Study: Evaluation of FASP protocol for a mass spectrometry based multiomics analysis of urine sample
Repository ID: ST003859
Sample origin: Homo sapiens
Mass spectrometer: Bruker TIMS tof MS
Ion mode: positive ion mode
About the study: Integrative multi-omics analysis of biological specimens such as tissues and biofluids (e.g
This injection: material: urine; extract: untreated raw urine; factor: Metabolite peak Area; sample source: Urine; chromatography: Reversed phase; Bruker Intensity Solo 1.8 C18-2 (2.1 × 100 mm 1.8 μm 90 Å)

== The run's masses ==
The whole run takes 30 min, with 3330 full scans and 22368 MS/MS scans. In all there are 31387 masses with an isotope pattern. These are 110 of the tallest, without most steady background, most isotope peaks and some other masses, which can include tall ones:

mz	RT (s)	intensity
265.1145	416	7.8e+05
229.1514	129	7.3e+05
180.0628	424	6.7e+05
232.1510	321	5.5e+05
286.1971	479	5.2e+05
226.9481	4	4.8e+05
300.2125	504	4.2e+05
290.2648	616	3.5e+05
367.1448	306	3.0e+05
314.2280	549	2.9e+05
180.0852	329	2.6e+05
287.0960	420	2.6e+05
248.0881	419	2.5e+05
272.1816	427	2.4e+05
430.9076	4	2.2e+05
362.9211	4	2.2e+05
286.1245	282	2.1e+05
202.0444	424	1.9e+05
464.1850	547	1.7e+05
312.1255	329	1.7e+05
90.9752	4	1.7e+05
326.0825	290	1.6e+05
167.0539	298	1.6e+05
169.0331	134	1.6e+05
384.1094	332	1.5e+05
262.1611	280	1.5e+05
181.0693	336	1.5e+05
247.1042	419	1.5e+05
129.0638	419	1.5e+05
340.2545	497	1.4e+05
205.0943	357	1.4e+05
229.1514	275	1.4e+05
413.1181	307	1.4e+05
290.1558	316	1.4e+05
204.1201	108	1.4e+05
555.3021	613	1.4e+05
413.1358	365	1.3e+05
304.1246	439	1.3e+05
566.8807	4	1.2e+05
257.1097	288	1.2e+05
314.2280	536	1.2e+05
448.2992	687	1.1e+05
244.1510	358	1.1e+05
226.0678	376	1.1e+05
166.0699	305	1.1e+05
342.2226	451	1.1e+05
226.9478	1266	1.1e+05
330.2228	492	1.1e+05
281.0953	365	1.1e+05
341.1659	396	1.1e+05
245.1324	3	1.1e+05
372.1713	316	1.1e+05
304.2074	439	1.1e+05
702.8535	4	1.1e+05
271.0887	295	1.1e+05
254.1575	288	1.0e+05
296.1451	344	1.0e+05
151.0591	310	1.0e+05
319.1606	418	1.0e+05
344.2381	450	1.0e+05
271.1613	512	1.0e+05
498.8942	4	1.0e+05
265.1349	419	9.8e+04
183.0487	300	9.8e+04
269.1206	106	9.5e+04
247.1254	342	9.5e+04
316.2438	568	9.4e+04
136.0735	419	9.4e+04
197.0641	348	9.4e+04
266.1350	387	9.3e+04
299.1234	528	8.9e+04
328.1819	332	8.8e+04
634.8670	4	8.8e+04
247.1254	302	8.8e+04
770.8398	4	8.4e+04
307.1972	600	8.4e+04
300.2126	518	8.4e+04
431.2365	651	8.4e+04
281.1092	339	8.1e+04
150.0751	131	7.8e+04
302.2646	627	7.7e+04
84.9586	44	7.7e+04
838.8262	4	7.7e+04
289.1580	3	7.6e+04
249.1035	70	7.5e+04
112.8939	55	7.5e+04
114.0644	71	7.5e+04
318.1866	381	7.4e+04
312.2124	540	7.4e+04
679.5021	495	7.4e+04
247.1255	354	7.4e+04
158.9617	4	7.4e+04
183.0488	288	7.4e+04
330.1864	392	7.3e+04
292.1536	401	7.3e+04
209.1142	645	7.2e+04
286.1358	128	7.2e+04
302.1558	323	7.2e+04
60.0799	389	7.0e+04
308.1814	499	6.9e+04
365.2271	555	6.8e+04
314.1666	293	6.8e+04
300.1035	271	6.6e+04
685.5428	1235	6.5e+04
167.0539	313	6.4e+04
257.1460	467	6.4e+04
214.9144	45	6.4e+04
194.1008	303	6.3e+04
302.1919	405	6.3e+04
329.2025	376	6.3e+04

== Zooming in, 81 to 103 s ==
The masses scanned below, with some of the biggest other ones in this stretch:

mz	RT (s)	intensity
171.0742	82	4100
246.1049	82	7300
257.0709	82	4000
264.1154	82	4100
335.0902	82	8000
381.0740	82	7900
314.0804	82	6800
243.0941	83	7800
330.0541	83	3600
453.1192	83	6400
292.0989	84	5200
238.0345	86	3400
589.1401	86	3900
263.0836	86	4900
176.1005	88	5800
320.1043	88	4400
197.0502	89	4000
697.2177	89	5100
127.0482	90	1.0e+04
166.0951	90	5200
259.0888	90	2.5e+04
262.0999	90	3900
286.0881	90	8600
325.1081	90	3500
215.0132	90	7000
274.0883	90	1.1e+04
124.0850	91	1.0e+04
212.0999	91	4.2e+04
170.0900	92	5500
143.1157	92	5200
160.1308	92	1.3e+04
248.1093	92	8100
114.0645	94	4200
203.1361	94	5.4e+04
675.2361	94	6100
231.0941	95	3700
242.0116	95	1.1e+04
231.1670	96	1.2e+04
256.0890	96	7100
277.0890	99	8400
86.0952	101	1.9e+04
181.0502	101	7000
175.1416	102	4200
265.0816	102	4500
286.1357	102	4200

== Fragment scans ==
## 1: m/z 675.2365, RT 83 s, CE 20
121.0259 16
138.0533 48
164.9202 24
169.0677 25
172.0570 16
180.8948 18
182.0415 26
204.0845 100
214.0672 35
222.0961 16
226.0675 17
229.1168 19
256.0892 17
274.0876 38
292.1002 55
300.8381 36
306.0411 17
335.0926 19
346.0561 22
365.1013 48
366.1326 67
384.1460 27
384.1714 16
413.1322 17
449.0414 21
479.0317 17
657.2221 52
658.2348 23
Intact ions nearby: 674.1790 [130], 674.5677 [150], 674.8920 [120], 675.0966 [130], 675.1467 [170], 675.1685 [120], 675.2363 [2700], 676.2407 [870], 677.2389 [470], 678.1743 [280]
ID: Tentative composition C25H43N2O19+.
Peaks: 449.0414 C12H17O18+ | 384.1460 C14H26NO11+ | 366.1326 C21H20NO5+ | 292.1002 C11H18NO8+ | 229.1168 C10H17N2O4+ | 222.0961 C8H16NO6+ | 204.0845 C8H14NO5+ | 138.0533 C7H8NO2+ | 121.0259 C7H5O2+
Chance of each structure for C25H42N2O19 [M+H]+: Adgggg, CC(=O)NC1C(O)CC(OC2C(O)C(CO)OC(OC3C(O)C(CO)OC(O)C3NC(C)=O)C2O)(C(=O)O)OC1C(O)C(O)CO (0.21) | 6'-SLN, CC(=O)NC1C(O)OC(CO)C(OC2OC(COC3(C(=O)O)CC(O)C(NC(C)=O)C(C(O)C(O)CO)O3)C(O)C(O)C2O)C1O (0.06) | not listed (0.73)

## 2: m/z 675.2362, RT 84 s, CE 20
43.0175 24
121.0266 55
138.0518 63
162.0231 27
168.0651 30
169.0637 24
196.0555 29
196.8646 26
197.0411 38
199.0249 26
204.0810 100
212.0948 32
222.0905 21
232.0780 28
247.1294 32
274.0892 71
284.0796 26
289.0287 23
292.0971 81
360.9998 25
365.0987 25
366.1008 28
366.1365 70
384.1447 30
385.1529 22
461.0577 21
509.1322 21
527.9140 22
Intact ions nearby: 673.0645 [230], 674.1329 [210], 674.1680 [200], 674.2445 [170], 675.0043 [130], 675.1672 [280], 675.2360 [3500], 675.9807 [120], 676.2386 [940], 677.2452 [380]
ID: Tentative composition C25H43N2O19+. Class: Organooxygen compounds.
Peaks: 509.1322 C16H29O18+ | 384.1447 C14H26NO11+ | 366.1365 C14H24NO10+ | 366.1008 C13H20NO11+ | 292.0971 C18H14NO3+ | 274.0892 C11H16NO7+ | 232.0780 C9H14NO6+ | 222.0905 C15H12NO+ | 204.0810 C15H10N+ | 169.0637 C12H9O+ | 168.0651 C8H10NO3+ | 121.0266 C7H5O2+ | 43.0175 C2H3O+
Chance of each structure for C25H42N2O19 [M+H]+: Adgggg, CC(=O)NC1C(O)CC(OC2C(O)C(CO)OC(OC3C(O)C(CO)OC(O)C3NC(C)=O)C2O)(C(=O)O)OC1C(O)C(O)CO (0.07) | 6'-SLN, CC(=O)NC1C(O)OC(CO)C(OC2OC(COC3(C(=O)O)CC(O)C(NC(C)=O)C(C(O)C(O)CO)O3)C(O)C(O)C2O)C1O (0.04) | not listed (0.89)

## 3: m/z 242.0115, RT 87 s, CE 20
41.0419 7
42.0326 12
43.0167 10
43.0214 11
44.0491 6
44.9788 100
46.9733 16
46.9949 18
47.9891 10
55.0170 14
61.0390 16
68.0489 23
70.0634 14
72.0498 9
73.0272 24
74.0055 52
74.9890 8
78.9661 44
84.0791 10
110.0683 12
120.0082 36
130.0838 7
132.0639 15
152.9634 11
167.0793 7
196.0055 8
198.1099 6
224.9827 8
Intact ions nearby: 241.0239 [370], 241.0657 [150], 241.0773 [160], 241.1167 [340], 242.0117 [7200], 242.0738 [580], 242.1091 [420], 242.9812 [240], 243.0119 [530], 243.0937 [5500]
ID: Ion C6H12NO5S2+, likely [M+H]+ of C6H11NO5S2; structure open. Class: Carboxylic acids and derivatives. This scan alone may not settle the call.
Peaks: 132.0639 C5H10NO3+ | 130.0838 C6H12NO2+ | 84.0791 C5H10N+ | 78.9661 CH3S2+ | 74.9890 C2H3OS+ | 74.0055 C2H4NS+ | 73.0272 C3H5O2+ | 70.0634 C4H8N+ | 68.0489 C4H6N+ | 55.0170 C3H3O+ | 46.9949 CH3S+ | 44.9788 CHS+ | 44.0491 C2H6N+ | 43.0167 C2H3O+ | 42.0326 C2H4N+
Chance of each structure for C6H11NO5S2 [M+H]+: 3-Mercaptolactate-cysteine disulfide, NC(CSSCC(O)C(=O)O)C(=O)O (0.27) | not listed (0.73)

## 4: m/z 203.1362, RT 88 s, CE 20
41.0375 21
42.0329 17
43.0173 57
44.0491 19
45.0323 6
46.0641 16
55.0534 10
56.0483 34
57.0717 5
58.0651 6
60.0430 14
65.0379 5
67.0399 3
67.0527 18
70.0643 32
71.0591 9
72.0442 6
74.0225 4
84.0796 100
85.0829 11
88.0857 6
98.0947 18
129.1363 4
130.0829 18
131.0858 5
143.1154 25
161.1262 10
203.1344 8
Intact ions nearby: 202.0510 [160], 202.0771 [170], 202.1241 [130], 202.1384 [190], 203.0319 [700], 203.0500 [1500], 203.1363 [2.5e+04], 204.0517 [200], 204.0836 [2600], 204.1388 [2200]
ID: Ion C9H19N2O3+, likely [M+H]+ of C9H18N2O3; structure open. Class: Carboxylic acids and derivatives.
Peaks: 161.1262 C7H17N2O2+ (C2H2O lost) | 143.1154 C7H15N2O+ (C2H4O2 lost) | 129.1363 C7H17N2+ (C2H2O3 lost) | 98.0947 C6H12N+ | 84.0796 C5H10N+ | 72.0442 C3H6NO+ | 71.0591 C3H7N2+ | 70.0643 C4H8N+ | 67.0527 C5H7+ | 65.0379 C5H5+ | 60.0430 C2H6NO+ | 58.0651 C3H8N+ | 56.0483 C3H6N+ | 55.0534 C4H7+ | 46.0641 C2H8N+ | 45.0323 C2H5O+ | 44.0491 C2H6N+ | 43.0173 C2H3O+ | 42.0329 C2H4N+ | 41.0375 C3H5+
Chance of each structure for C9H18N2O3 [M+H]+: N2-acetyl,N6-methyllysine, CNCCCCC(NC(C)=O)C(=O)O (0.21) | not listed (0.79)

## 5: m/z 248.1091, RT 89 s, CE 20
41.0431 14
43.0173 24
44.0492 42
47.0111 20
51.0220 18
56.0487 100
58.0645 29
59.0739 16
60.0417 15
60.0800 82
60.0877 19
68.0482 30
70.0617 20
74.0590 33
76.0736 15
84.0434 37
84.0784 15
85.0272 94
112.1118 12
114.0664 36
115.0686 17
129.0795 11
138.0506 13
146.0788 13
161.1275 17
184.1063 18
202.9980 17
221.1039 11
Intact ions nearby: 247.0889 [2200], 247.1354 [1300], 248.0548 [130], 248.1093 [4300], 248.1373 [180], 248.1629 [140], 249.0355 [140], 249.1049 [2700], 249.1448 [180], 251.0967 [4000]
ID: [M+H]+ of C10H17NO6; a weak lead is Malonylcarnitine, C[N+](C)(C)CC(CC(=O)[O-])OC(=O)CC(=O)O or something close to it. This scan alone may not settle the call.
Peaks: 146.0788 C6H12NO3+ | 112.1118 C7H14N+ | 85.0272 C4H5O2+ | 84.0434 C4H6NO+ | 76.0736 C3H10NO+ | 74.0590 C3H8NO+ | 68.0482 C4H6N+ | 60.0800 C3H10N+ | 58.0645 C3H8N+ | 56.0487 C3H6N+ | 51.0220 C4H3+ | 47.0111 CH3O2+ | 44.0492 C2H6N+ | 43.0173 C2H3O+
Chance of each structure for C10H17NO6 [M+H]+: Malonylcarnitine, C[N+](C)(C)CC(CC(=O)[O-])OC(=O)CC(=O)O (0.31) | not listed (0.69)

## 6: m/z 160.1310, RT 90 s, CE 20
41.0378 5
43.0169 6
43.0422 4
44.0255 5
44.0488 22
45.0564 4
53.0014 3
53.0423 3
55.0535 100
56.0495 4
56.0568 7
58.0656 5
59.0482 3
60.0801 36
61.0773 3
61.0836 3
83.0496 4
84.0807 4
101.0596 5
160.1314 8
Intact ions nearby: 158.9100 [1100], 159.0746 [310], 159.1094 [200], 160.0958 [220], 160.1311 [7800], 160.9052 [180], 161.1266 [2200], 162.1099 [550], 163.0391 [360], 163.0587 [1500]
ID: Tentative composition C8H18NO2+.
Peaks: 160.1314 C8H18NO2+ (precursor) | 101.0596 C5H9O2+ (C3H9N lost) | 84.0807 C5H10N+ (C3H8O2 lost) | 60.0801 C3H10N+ | 58.0656 C3H8N+ | 55.0535 C4H7+ | 44.0488 C2H6N+ | 43.0169 C2H3O+ | 41.0378 C3H5+

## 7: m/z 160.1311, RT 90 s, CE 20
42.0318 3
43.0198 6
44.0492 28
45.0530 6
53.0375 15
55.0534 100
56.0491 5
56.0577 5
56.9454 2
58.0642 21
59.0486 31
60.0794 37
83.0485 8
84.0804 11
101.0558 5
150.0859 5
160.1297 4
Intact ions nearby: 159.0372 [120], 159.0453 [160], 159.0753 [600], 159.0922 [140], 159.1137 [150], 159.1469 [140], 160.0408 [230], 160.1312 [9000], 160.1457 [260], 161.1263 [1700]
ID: Composition C8H18NO2+; not identified further.
Peaks: 84.0804 C5H10N+ (C3H8O2 lost) | 83.0485 C5H7O+ | 60.0794 C3H10N+ | 59.0486 C3H7O+ | 58.0642 C3H8N+ | 56.0491 C3H6N+ | 55.0534 C4H7+ | 53.0375 C4H5+ | 44.0492 C2H6N+

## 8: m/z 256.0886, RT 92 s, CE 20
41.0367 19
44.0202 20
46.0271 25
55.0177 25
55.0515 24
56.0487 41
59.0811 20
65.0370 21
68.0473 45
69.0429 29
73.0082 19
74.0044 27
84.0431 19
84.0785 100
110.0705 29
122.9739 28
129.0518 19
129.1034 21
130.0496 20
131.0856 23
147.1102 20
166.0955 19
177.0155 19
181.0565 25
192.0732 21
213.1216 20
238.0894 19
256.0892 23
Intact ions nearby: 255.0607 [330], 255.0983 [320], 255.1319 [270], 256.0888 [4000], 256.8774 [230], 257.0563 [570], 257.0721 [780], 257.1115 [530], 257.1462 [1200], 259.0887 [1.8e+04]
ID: Composition C10H14N3O5+; not identified further. This scan alone may not settle the call.
Peaks: 256.0892 C10H14N3O5+ (precursor) | 166.0955 C8H12N3O+ (C2H2O4 lost) | 130.0496 C5H8NO3+ | 110.0705 C5H8N3+ | 84.0785 C5H10N+ | 84.0431 C4H6NO+ | 69.0429 C3H5N2+ | 68.0473 C4H6N+ | 65.0370 C5H5+ | 56.0487 C3H6N+ | 55.0177 C3H3O+ | 46.0271 CH4NO+ | 41.0367 C3H5+

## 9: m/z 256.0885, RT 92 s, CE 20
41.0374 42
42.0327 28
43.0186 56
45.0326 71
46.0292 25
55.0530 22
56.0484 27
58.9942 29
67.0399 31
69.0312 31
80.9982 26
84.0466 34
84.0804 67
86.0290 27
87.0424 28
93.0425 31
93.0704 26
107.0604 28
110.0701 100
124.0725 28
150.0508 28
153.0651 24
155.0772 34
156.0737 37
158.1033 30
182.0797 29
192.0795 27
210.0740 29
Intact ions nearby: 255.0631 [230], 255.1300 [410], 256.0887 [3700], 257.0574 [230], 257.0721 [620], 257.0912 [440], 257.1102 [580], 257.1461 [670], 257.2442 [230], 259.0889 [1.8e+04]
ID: Tentative composition C10H14N3O5+. This scan alone may not settle the call.
Peaks: 182.0797 C9H12NO3+ (CH2N2O2 lost) | 153.0651 C7H9N2O2+ | 150.0508 C3H8N3O4+ | 110.0701 C5H8N3+ | 107.0604 C6H7N2+ | 93.0704 C7H9+ | 93.0425 C5H5N2+ | 84.0804 C5H10N+ | 80.9982 C4HO2+ | 56.0484 C3H6N+ | 55.0530 C4H7+ | 46.0292 CH4NO+ | 45.0326 C2H5O+ | 43.0186 C2H3O+ | 42.0327 C2H4N+ | 41.0374 C3H5+

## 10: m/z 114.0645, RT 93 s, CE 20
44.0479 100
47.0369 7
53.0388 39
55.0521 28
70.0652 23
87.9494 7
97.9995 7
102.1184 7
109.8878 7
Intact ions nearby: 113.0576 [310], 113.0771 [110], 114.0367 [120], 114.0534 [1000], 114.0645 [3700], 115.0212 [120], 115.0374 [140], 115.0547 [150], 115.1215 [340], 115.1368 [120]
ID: [M+H]+ of C4H7N3O; best candidate, uncertain: Creatinine, CN1CC(=O)NC1=N. This scan alone may not settle the call.
Peaks: 44.0479 C2H6N+ (C2H2N2O lost)
Chance of each structure for C4H7N3O [M+H]+: Creatinine, CN1CC(=O)NC1=N (0.54) | Cc1[nH]c(N)nc1O (in silico) (0.08) | not listed (0.38)

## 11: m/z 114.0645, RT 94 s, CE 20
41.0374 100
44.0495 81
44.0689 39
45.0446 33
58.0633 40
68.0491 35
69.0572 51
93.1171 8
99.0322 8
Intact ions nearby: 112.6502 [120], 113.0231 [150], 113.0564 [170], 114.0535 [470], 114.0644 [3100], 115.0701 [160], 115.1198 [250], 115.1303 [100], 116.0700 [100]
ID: Ion C4H8N3O+, likely [M+H]+ of C4H7N3O; structure open. This scan alone may not settle the call.
Peaks: 58.0633 C3H8N+ (CN2O lost) | 44.0495 C2H6N+ (C2H2N2O lost) | 41.0374 C3H5+ (CH3N3O lost)

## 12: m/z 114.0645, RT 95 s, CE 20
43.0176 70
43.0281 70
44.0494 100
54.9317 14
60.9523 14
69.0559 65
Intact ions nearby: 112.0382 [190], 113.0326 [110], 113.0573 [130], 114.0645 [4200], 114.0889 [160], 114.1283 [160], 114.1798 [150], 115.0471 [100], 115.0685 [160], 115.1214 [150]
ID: [M+H]+ of C4H7N3O; best candidate, uncertain: Creatinine, CN1CC(=O)NC1=N.
Peaks: 44.0494 C2H6N+ (C2H2N2O lost) | 43.0176 C2H3O+ (C2H5N3 lost)
Chance of each structure for C4H7N3O [M+H]+: Creatinine, CN1CC(=O)NC1=N (0.61) | not listed (0.39)

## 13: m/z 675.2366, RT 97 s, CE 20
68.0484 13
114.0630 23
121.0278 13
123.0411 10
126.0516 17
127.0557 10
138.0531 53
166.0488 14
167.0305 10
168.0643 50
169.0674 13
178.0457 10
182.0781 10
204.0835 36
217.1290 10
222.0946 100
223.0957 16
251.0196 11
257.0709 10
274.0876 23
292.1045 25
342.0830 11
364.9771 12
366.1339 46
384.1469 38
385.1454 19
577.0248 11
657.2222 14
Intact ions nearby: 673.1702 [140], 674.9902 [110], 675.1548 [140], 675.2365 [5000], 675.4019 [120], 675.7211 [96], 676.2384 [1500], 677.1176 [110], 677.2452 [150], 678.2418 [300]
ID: [M+H]+ of C25H42N2O19: 6'-SLN, CC(=O)NC1C(O)OC(CO)C(OC2OC(COC3(C(=O)O)CC(O)C(NC(C)=O)C(C(O)C(O)CO)O3)C(O)C(O)C2O)C1O, or an isomer much like it. Class: Organooxygen compounds.
Peaks: 384.1469 C14H26NO11+ | 257.0709 C17H9N2O+ | 222.0946 C8H16NO6+ | 204.0835 C8H14NO5+ | 168.0643 C8H10NO3+ | 167.0305 C3H7N2O6+ | 166.0488 C8H8NO3+ | 138.0531 C7H8NO2+ | 123.0411 C2H7N2O4+ | 121.0278 C7H5O2+ | 68.0484 C4H6N+
Chance of each structure for C25H42N2O19 [M+H]+: 6'-SLN, CC(=O)NC1C(O)OC(CO)C(OC2OC(COC3(C(=O)O)CC(O)C(NC(C)=O)C(C(O)C(O)CO)O3)C(O)C(O)C2O)C1O (0.18) | Adgggg, CC(=O)NC1C(O)CC(OC2C(O)C(CO)OC(OC3C(O)C(CO)OC(O)C3NC(C)=O)C2O)(C(=O)O)OC1C(O)C(O)CO (0.04) | beta-Galp-(1->3)-[beta-Neup5Ac-(2->6)]-GalpNAc, CC(=O)NC1C(O)CC(OCC2OC(O)C(NC(C)=O)C(OC3OC(CO)C(O)C(O)C3O)C2O)(C(=O)O)OC1C(O)C(O)CO (0.04) | not listed (0.74)

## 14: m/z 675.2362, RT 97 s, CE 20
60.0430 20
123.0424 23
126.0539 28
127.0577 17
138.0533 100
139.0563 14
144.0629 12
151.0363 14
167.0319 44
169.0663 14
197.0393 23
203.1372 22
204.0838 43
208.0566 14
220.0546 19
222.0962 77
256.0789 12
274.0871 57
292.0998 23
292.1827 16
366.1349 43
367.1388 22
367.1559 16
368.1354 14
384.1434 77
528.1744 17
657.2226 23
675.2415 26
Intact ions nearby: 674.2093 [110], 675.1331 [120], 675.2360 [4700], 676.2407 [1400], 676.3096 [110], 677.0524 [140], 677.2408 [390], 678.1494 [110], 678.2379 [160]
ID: Ion C25H43N2O19+, likely [M+H]+ of C25H42N2O19; structure open. Class: Organooxygen compounds.
Peaks: 675.2415 C25H43N2O19+ (precursor) | 292.0998 C11H18NO8+ | 274.0871 C18H12NO2+ | 256.0789 C11H14NO6+ | 222.0962 C8H16NO6+ | 204.0838 C8H14NO5+ | 203.1372 C9H19N2O3+ | 167.0319 C8H7O4+ | 144.0629 C6H10NO3+ | 138.0533 C7H8NO2+ | 126.0539 C6H8NO2+ | 123.0424 C7H7O2+ | 60.0430 C2H6NO+
Chance of each structure for C25H42N2O19 [M+H]+: Adgggg, CC(=O)NC1C(O)CC(OC2C(O)C(CO)OC(OC3C(O)C(CO)OC(O)C3NC(C)=O)C2O)(C(=O)O)OC1C(O)C(O)CO (0.24) | 6'-SLN, CC(=O)NC1C(O)OC(CO)C(OC2OC(COC3(C(=O)O)CC(O)C(NC(C)=O)C(C(O)C(O)CO)O3)C(O)C(O)C2O)C1O (0.12) | CC(=O)NC1C(O)CC(OCC2OC(OC3C(O)C(CO)OC(O)C3NC(C)=O)C(O)C(O)C2O)(C(=O)O)OC1C(O)C(O)CO (0.11) | CC(=O)NC1C(O)OC(COC2(C(=O)O)CC(O)C(NC(C)=O)C(C(O)C(O)CO)O2)C(OC2OC(CO)C(O)C(O)C2O)C1O (0.04) | beta-Galp-(1->3)-[beta-Neup5Ac-(2->6)]-GalpNAc, CC(=O)NC1C(O)CC(OCC2OC(O)C(NC(C)=O)C(OC3OC(CO)C(O)C(O)C3O)C2O)(C(=O)O)OC1C(O)C(O)CO (0.04) | not listed (0.45)

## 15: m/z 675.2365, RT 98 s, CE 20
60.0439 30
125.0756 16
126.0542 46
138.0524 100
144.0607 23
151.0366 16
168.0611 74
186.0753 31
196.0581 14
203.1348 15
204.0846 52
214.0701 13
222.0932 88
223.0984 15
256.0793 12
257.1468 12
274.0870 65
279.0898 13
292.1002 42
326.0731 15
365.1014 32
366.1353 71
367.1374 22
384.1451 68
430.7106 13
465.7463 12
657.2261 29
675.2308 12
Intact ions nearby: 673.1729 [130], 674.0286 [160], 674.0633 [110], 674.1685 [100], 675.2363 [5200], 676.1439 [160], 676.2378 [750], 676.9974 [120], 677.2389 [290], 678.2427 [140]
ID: [M+H]+ of C25H42N2O19: 3'-SLN, CC(=O)NC1C(O)OC(CO)C(OC2OC(CO)C(O)C(OC3(C(=O)O)CC(O)C(NC(C)=O)C(C(O)C(O)CO)O3)C2O)C1O, or an isomer much like it.
Peaks: 657.2261 C25H41N2O18+ (H2O lost) | 384.1451 C14H26NO11+ | 292.1002 C11H18NO8+ | 279.0898 C20H11N2+ | 274.0870 C18H12NO2+ | 257.1468 C12H21N2O4+ | 256.0793 C11H14NO6+ | 214.0701 C9H12NO5+ | 204.0846 C8H14NO5+ | 196.0581 C9H10NO4+ | 186.0753 C8H12NO4+ | 151.0366 C8H7O3+ | 126.0542 C6H8NO2+ | 60.0439 C2H6NO+

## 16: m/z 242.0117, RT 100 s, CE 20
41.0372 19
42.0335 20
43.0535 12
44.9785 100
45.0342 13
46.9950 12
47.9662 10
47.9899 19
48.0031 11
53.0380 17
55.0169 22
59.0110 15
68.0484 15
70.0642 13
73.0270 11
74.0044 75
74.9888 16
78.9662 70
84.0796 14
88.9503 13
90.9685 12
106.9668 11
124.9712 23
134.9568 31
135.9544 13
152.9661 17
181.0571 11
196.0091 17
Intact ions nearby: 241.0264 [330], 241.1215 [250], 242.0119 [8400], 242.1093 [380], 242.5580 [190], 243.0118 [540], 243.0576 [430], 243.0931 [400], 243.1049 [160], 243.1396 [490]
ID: Ion C6H12NO5S2+, likely [M+H]+ of C6H11NO5S2; structure open. Class: Carboxylic acids and derivatives. This scan alone may not settle the call.
Peaks: 196.0091 C5H10NO3S2+ (CH2O2 lost) | 152.9661 C3H5O3S2+ (C3H7NO2 lost) | 134.9568 C3H3O2S2+ | 124.9712 C2H5O2S2+ | 90.9685 C2H3S2+ | 88.9503 C2HS2+ | 84.0796 C5H10N+ | 78.9662 CH3S2+ | 74.9888 C2H3OS+ | 74.0044 C2H4NS+ | 73.0270 C3H5O2+ | 70.0642 C4H8N+ | 68.0484 C4H6N+ | 59.0110 C2H3O2+ | 55.0169 C3H3O+ | 53.0380 C4H5+ | 46.9950 CH3S+ | 45.0342 C2H5O+ | 44.9785 CHS+ | 43.0535 C3H7+ | 42.0335 C2H4N+ | 41.0372 C3H5+
Chance of each structure for C6H11NO5S2 [M+H]+: 3-Mercaptolactate-cysteine disulfide, NC(CSSCC(O)C(=O)O)C(=O)O (0.27) | not listed (0.73)

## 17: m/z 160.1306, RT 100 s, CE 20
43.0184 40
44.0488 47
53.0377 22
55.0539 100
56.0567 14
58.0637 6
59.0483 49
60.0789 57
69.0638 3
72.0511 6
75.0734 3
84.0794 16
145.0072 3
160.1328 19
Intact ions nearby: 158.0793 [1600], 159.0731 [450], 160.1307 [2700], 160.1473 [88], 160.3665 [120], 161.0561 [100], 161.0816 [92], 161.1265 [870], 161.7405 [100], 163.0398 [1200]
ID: Tentative composition C8H18NO2+.
Peaks: 160.1328 C8H18NO2+ (precursor) | 84.0794 C5H10N+ (C3H8O2 lost) | 60.0789 C3H10N+ | 59.0483 C3H7O+ | 58.0637 C3H8N+ | 55.0539 C4H7+ | 53.0377 C4H5+ | 44.0488 C2H6N+ | 43.0184 C2H3O+

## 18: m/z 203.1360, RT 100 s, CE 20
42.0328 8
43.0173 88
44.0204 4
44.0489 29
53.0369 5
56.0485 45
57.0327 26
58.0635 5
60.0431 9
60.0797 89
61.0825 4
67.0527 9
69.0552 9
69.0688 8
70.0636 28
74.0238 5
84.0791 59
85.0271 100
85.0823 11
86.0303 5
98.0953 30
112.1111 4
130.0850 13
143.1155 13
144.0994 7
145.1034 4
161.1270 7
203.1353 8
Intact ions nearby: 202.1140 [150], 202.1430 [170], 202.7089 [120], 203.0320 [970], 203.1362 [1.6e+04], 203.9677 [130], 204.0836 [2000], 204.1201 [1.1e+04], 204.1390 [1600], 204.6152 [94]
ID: Ion C9H19N2O3+, likely [M+H]+ of C9H18N2O3; structure open. Class: Carboxylic acids and derivatives. This scan alone may not settle the call.
Peaks: 161.1270 C7H17N2O2+ (C2H2O lost) | 144.0994 C7H14NO2+ (C2H5NO lost) | 143.1155 C7H15N2O+ (C2H4O2 lost) | 130.0850 C6H12NO2+ (C3H7NO lost) | 112.1111 C7H14N+ (C2H5NO3 lost) | 98.0953 C6H12N+ | 85.0271 C4H5O2+ | 84.0791 C5H10N+ | 74.0238 C2H4NO2+ | 70.0636 C4H8N+ | 69.0688 C5H9+ | 67.0527 C5H7+ | 60.0797 C3H10N+ | 60.0431 C2H6NO+ | 58.0635 C3H8N+ | 57.0327 C3H5O+ | 56.0485 C3H6N+ | 53.0369 C4H5+ | 44.0489 C2H6N+ | 43.0173 C2H3O+ | 42.0328 C2H4N+
Chance of each structure for C9H18N2O3 [M+H]+: N2-acetyl,N6-methyllysine, CNCCCCC(NC(C)=O)C(=O)O (0.19) | not listed (0.81)

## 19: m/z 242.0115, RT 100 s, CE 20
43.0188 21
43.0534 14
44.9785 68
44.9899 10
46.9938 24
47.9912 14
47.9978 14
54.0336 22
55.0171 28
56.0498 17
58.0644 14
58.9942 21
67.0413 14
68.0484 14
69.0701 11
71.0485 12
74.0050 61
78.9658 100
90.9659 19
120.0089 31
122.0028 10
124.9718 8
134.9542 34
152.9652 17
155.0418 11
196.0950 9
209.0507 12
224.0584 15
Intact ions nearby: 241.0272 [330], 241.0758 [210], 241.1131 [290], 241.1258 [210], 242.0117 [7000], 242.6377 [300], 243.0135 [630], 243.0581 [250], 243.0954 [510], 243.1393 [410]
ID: Ion C6H12NO5S2+, likely [M+H]+ of C6H11NO5S2; structure open. Class: Carboxylic acids and derivatives.
Peaks: 152.9652 C3H5O3S2+ (C3H7NO2 lost) | 124.9718 C2H5O2S2+ | 90.9659 C2H3S2+ | 78.9658 CH3S2+ | 74.0050 C2H4NS+ | 71.0485 C4H7O+ | 69.0701 C5H9+ | 68.0484 C4H6N+ | 58.9942 C2H3S+ | 58.0644 C3H8N+ | 56.0498 C3H6N+ | 55.0171 C3H3O+ | 54.0336 C3H4N+ | 46.9938 CH3S+ | 44.9785 CHS+ | 43.0534 C3H7+ | 43.0188 C2H3O+
Chance of each structure for C6H11NO5S2 [M+H]+: 3-Mercaptolactate-cysteine disulfide, NC(CSSCC(O)C(=O)O)C(=O)O (0.33) | not listed (0.67)

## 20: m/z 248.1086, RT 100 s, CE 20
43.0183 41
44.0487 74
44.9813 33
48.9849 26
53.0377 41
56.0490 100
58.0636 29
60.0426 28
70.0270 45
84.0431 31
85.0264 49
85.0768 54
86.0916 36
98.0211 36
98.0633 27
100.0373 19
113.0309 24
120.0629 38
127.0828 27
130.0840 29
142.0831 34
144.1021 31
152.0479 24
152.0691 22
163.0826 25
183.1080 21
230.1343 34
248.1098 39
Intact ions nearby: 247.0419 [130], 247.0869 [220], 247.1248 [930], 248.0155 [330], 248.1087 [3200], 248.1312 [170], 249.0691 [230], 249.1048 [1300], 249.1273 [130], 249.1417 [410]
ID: Tentative composition C10H18NO6+. This scan alone may not settle the call.
Peaks: 248.1098 C10H18NO6+ (precursor) | 152.0691 C8H10NO2+ | 144.1021 C7H14NO2+ | 130.0840 C6H12NO2+ | 100.0373 C4H6NO2+ | 85.0264 C4H5O2+ | 84.0431 C4H6NO+ | 70.0270 C3H4NO+ | 60.0426 C2H6NO+ | 58.0636 C3H8N+ | 56.0490 C3H6N+ | 53.0377 C4H5+ | 44.0487 C2H6N+ | 43.0183 C2H3O+
Chance of each structure for C10H17NO6 [M+H]+: Malonylcarnitine, C[N+](C)(C)CC(CC(=O)[O-])OC(=O)CC(=O)O (0.27) | not listed (0.73)

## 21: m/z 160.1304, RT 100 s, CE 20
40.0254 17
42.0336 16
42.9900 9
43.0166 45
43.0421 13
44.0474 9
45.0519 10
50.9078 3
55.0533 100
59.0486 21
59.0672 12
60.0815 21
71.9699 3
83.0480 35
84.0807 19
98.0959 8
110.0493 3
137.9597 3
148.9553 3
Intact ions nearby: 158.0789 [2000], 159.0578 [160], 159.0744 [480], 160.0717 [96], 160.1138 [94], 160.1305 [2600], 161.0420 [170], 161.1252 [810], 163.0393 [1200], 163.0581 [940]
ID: Tentative composition C8H18NO2+.
Peaks: 98.0959 C6H12N+ (C2H6O2 lost) | 84.0807 C5H10N+ (C3H8O2 lost) | 83.0480 C5H7O+ | 60.0815 C3H10N+ | 59.0486 C3H7O+ | 55.0533 C4H7+ | 44.0474 C2H6N+ | 43.0166 C2H3O+ | 42.0336 C2H4N+

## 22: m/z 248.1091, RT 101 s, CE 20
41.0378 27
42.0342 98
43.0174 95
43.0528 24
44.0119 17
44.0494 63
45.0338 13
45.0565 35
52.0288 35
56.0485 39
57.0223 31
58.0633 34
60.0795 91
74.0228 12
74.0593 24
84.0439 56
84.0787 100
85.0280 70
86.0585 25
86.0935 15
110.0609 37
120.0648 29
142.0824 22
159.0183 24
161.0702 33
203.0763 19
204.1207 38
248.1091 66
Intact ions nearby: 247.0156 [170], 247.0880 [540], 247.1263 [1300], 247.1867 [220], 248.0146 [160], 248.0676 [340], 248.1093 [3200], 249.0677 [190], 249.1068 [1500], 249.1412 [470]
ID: Tentative composition C10H18NO6+. This scan alone may not settle the call.
Peaks: 248.1091 C10H18NO6+ (precursor) | 204.1207 C9H18NO4+ (CO2 lost) | 120.0648 C4H10NO3+ | 110.0609 C6H8NO+ | 86.0585 C4H8NO+ | 85.0280 C4H5O2+ | 84.0787 C5H10N+ | 84.0439 C4H6NO+ | 74.0593 C3H8NO+ | 74.0228 C2H4NO2+ | 60.0795 C3H10N+ | 58.0633 C3H8N+ | 56.0485 C3H6N+ | 45.0338 C2H5O+ | 44.0494 C2H6N+ | 44.0119 CH2NO+ | 43.0528 C3H7+ | 43.0174 C2H3O+ | 42.0342 C2H4N+ | 41.0378 C3H5+
Chance of each structure for C10H17NO6 [M+H]+: Malonylcarnitine, C[N+](C)(C)CC(CC(=O)[O-])OC(=O)CC(=O)O (0.27) | not listed (0.73)

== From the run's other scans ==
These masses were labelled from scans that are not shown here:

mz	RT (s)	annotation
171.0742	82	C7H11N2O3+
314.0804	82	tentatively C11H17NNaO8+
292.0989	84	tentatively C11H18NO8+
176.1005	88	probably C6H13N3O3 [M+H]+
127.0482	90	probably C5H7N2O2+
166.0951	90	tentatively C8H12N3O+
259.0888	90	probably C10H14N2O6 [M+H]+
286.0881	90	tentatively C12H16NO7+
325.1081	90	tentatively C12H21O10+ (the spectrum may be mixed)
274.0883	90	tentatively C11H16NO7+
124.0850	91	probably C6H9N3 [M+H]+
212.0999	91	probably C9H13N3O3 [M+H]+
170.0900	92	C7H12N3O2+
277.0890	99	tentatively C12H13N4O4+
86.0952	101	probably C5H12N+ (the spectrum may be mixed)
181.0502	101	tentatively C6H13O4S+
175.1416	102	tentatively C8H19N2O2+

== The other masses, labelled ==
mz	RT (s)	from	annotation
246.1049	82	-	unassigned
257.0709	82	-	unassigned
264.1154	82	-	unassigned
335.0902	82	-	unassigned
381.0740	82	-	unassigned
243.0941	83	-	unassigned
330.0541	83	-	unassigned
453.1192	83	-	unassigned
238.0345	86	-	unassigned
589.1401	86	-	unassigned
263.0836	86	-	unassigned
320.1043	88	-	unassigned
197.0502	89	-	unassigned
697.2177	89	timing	probably [M+Na]+ of the molecule that gives 675.2361 (6'-SLN or an isomer)
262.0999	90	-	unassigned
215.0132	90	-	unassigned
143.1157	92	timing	probably an in-source fragment of the molecule that gives 203.1361 (C9H18N2O3)
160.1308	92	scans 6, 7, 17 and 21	tentatively C8H18NO2+
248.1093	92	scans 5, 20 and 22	tentatively Malonylcarnitine or an isomer, C10H17NO6 [M+H]+
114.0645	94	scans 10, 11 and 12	tentatively Creatinine, C4H7N3O [M+H]+
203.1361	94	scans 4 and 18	probably C9H18N2O3 [M+H]+
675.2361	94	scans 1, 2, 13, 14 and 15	6'-SLN or an isomer, C25H42N2O19 [M+H]+
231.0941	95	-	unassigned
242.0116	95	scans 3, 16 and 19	probably C6H11NO5S2 [M+H]+
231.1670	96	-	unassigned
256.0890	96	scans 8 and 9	probably C10H14N3O5+
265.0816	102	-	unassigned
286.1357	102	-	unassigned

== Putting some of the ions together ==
- At 94 s, 2 masses probably come from one molecule, 6'-SLN or an isomer (C25H42N2O19): 675.2361 [M+H]+ and 697.2177 [M+Na]+.
- At 94 s, 2 masses probably come from one molecule, C9H18N2O3: 203.1361 [M+H]+ and 143.1157 fragment.